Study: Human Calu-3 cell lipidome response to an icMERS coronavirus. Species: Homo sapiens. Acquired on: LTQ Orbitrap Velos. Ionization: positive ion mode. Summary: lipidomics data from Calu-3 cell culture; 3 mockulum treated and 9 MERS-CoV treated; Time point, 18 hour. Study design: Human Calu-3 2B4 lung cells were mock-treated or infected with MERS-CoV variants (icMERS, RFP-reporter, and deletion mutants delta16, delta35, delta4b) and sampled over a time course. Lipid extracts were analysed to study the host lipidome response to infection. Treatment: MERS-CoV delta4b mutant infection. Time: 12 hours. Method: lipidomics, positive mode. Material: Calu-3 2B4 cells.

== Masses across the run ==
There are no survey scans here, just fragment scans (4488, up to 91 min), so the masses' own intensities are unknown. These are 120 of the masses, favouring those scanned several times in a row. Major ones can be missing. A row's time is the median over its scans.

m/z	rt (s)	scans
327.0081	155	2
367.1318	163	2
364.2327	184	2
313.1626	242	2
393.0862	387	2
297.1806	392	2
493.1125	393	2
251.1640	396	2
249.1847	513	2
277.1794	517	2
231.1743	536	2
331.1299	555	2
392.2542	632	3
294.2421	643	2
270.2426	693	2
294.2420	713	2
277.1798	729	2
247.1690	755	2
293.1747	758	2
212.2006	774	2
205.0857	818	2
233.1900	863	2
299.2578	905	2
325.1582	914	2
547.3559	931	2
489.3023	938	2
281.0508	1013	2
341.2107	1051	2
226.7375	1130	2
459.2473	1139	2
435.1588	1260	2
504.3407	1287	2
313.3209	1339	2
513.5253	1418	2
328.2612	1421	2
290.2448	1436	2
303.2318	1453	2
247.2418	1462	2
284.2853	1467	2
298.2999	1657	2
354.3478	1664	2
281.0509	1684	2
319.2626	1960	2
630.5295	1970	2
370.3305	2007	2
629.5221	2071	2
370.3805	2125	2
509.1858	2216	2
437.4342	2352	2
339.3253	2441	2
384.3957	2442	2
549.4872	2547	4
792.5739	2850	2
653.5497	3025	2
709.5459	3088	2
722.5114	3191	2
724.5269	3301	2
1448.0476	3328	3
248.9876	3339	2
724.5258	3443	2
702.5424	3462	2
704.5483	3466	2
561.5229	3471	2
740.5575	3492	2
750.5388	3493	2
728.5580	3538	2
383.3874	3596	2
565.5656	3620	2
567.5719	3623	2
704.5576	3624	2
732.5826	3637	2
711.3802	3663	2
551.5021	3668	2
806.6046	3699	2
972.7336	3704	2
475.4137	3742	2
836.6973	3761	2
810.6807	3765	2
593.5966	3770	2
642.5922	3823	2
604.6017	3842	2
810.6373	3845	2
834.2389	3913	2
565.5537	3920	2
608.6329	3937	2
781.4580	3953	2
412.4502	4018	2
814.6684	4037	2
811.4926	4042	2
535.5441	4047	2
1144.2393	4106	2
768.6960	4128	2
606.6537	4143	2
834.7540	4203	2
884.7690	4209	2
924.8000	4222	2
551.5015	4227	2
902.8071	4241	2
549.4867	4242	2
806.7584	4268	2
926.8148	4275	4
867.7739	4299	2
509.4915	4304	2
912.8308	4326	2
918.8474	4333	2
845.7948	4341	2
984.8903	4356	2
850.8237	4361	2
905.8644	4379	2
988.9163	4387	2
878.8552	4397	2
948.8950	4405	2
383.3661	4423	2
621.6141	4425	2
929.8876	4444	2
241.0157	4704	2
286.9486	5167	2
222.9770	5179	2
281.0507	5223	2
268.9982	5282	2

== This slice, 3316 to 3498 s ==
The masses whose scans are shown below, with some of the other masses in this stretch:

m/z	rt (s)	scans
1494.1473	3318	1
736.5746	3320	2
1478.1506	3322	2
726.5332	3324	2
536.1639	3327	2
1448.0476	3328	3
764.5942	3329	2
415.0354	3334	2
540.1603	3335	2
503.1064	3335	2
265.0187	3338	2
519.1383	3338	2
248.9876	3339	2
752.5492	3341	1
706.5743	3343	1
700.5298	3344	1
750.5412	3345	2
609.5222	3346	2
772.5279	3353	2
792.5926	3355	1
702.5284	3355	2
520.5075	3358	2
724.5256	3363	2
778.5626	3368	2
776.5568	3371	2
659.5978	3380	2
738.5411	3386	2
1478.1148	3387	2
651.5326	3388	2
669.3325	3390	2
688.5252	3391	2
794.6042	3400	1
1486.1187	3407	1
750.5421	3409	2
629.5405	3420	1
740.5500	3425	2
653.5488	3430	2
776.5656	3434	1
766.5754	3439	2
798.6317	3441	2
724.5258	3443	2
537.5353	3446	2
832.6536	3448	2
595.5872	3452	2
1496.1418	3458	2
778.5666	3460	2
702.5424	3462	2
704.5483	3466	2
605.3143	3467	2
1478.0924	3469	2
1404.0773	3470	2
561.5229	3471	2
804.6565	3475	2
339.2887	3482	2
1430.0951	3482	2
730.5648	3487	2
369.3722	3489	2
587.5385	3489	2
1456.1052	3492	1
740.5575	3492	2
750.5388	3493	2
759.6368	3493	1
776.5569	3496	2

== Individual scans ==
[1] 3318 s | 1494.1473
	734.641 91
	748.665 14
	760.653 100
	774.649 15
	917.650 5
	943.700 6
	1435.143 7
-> Tentative composition C80H164N2NaO16P2+. This ion alone may not settle the call. Much of the strong signal is not assigned to this ion.

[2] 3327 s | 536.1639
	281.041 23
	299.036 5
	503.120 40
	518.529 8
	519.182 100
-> Likely siloxane background ion. A better scan would help confirm this.

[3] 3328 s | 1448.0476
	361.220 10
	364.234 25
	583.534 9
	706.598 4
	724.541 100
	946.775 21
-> Tentative composition C82H149N2O14P2+. This ion alone may not settle the call. Much of the strong signal is not assigned to this ion.

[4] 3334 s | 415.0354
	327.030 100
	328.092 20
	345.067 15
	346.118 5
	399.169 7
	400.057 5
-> Likely inorganic or metal-containing ion. A better scan would help confirm this.

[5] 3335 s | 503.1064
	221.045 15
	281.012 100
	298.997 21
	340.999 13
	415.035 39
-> Likely siloxane background ion. A better scan would help confirm this.

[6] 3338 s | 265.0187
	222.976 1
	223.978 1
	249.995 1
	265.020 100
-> Likely inorganic or metal-containing ion. A better scan would help confirm this.

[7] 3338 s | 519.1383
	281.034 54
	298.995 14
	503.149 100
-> Likely siloxane background ion. A better scan would help confirm this.

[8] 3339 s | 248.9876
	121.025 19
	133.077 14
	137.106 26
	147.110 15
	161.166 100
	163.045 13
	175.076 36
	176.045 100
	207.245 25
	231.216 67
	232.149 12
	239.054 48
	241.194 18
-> Likely inorganic or metal-containing ion. A better scan would help confirm this.

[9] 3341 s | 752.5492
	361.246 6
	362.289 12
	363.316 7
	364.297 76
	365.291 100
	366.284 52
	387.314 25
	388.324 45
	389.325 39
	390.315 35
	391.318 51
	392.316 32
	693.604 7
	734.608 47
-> Tentative composition C43H77NO7P+. The selected precursor is its M+2 isotope peak.

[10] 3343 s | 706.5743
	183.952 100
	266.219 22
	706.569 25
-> Tentative composition C39H81NO7P+. A better scan would help confirm this. Much of the strong signal is not assigned to this ion.

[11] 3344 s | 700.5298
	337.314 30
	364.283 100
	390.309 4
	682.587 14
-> Tentative composition C39H75NO7P+. A better scan would help confirm this.
Peaks: 364.283 C22H38NO3+

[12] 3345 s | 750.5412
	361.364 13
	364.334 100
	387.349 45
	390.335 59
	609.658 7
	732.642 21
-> Ion formula C43H77NO7P+; adduct and structure open. A better scan would help confirm this.
Peaks: 387.349 C26H45NO+•

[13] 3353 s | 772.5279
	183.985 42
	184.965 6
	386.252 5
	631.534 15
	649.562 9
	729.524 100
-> Tentative composition C43H76NNaO7P+. A better scan would help confirm this.

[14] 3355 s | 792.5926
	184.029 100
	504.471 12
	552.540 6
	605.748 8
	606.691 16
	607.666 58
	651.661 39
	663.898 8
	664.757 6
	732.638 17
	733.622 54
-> Tentative composition C46H83NO7P+. A better scan would help confirm this.

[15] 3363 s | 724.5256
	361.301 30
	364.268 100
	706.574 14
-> Tentative composition C41H75NO7P+.

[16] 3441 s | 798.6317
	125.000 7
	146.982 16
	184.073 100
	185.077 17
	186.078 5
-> Likely the lipid PC O-38:3 (C46H88NO7P, [M+H]+).
Peaks: 125.000 C2H6O4P+ | 184.073 C5H15NO4P+

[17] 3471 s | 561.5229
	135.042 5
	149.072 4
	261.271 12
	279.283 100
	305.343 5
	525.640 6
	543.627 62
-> Tentative composition C37H69O3+. A better scan would help confirm this. Much of the strong signal is not assigned to this ion.

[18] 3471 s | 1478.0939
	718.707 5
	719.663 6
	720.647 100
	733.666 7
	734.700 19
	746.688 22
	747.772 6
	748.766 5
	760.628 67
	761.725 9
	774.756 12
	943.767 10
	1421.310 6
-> Tentative composition C82H156N2NaO14P2+. This ion alone may not settle the call. Much of the strong signal is not assigned to this ion.

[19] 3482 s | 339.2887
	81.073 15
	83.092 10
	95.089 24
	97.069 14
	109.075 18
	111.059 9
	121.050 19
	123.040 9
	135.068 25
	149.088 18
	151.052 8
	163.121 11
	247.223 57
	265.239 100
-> Ion formula C21H39O3+; adduct and structure open. A better scan would help confirm this. Much of the strong signal is not assigned to this ion.

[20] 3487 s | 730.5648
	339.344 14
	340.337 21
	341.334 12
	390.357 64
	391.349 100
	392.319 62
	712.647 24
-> Tentative composition C41H79NO7P+. The selected precursor is its M+2 isotope peak.

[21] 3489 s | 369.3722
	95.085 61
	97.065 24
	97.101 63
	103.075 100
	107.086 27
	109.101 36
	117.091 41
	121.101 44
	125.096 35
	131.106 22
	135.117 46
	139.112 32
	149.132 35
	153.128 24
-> [M+H]+ of C24H48O2; a weak lead is Methyl tricosanoate, CCCCCCCCCCCCCCCCCCCCCCC(=O)OC or something close to it.
Peaks: 95.085 C7H11+ | 97.065 C6H9O+ | 97.101 C7H13+ | 103.075 C5H11O2+ | 107.086 C8H11+ | 109.101 C8H13+ | 117.091 C6H13O2+ | 121.101 C9H13+ | 125.096 C8H13O+ | 131.106 C7H15O2+ | 135.117 C10H15+ | 139.112 C9H15O+ | 149.132 C11H17+ | 153.128 C10H17O+
Possible structures for C24H48O2 [M+H]+ (probability): Methyl tricosanoate, CCCCCCCCCCCCCCCCCCCCCCC(=O)OC 40% | Ethyl docosanoate, CCCCCCCCCCCCCCCCCCCCCC(=O)OCC 5% | other 55%

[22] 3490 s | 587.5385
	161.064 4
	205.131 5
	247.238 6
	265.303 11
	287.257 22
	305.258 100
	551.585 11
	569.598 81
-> Tentative composition C39H71O3+. A better scan would help confirm this. Much of the strong signal is not assigned to this ion.

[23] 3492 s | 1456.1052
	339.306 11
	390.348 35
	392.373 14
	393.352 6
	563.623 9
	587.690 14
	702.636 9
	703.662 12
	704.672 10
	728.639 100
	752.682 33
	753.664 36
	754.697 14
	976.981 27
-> Tentative composition C82H157N2O14P2+. This ion alone may not settle the call. Much of the strong signal is not assigned to this ion.

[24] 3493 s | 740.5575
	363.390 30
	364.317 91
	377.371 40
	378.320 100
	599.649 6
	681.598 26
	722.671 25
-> Ion formula C42H79NO7P+; adduct and structure open. A better scan would help confirm this. Much of the strong signal is not assigned to this ion.

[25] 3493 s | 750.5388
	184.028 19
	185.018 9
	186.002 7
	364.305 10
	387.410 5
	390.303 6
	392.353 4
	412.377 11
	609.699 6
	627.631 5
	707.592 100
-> Tentative composition C41H78NNaO7P+. A better scan would help confirm this. Much of the strong signal is not assigned to this ion.

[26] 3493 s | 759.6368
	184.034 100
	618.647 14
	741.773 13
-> Tentative composition C43H88N2O6P+. A better scan would help confirm this. Much of the strong signal is not assigned to this ion.

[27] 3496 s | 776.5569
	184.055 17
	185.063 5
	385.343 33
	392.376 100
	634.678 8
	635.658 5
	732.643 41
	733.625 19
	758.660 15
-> Ion formula C45H79NO7P+; adduct and structure open. A better scan would help confirm this. Much of the strong signal is not assigned to this ion.

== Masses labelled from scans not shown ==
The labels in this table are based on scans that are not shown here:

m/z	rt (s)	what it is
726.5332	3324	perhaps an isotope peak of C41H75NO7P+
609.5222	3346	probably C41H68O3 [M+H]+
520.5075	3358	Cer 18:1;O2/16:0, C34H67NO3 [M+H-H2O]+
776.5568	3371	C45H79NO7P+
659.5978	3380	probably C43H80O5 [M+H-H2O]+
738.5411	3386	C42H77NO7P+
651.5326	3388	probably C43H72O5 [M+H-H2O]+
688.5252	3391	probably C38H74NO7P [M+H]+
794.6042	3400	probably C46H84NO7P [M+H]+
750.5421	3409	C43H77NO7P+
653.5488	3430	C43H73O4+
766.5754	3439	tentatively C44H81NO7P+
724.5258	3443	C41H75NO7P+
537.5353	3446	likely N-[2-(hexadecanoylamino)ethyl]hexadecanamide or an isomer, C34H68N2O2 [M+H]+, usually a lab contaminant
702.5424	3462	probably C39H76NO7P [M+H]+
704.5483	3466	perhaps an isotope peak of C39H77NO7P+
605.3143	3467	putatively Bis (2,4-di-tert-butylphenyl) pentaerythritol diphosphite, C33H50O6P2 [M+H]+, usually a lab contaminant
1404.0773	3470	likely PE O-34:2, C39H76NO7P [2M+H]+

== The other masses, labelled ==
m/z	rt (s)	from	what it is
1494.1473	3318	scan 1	tentatively C80H164N2NaO16P2+ (the spectrum may be mixed)
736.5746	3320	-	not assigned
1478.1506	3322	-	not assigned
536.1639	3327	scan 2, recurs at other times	probably a siloxane background ion (perhaps background, or a peak's tail)
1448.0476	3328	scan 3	tentatively C82H149N2O14P2+ (the spectrum may be mixed)
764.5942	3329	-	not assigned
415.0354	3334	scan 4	probably an inorganic or metal-containing ion
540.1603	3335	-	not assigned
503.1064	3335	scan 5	probably a siloxane background ion
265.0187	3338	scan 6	probably an inorganic or metal-containing ion
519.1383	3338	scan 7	probably a siloxane background ion
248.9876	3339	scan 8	probably an inorganic or metal-containing ion
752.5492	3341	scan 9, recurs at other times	perhaps an isotope peak of C43H77NO7P+ (perhaps background, or a peak's tail)
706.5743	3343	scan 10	tentatively C39H81NO7P+ (the spectrum may be mixed)
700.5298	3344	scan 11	tentatively C39H75NO7P+
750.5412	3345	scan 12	probably C43H77NO7P+
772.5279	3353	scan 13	tentatively C43H76NNaO7P+
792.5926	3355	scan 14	tentatively C46H83NO7P+
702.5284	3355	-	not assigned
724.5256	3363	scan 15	tentatively C41H75NO7P+
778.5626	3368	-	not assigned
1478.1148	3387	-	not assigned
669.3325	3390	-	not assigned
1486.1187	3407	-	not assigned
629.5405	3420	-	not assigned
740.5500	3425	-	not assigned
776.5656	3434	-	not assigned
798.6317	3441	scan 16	likely PC O-38:3, C46H88NO7P [M+H]+
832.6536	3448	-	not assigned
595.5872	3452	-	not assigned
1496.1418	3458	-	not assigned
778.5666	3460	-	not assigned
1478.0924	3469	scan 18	tentatively C82H156N2NaO14P2+ (the spectrum may be mixed)
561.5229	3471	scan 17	tentatively C37H69O3+ (the spectrum may be mixed)
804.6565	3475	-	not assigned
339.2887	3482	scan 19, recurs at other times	probably C21H39O3+ (the spectrum may be mixed) (perhaps background, or a peak's tail)
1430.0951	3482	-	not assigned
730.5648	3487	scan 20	perhaps an isotope peak of C41H79NO7P+
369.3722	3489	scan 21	tentatively Methyl tricosanoate or an isomer, C24H48O2 [M+H]+
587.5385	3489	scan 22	tentatively C39H71O3+ (the spectrum may be mixed)
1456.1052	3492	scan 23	tentatively C82H157N2O14P2+ (the spectrum may be mixed)
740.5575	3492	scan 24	probably C42H79NO7P+ (the spectrum may be mixed)
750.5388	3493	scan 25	tentatively C41H78NNaO7P+ (the spectrum may be mixed)
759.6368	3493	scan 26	tentatively C43H88N2O6P+ (the spectrum may be mixed)
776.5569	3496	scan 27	probably C45H79NO7P+ (the spectrum may be mixed)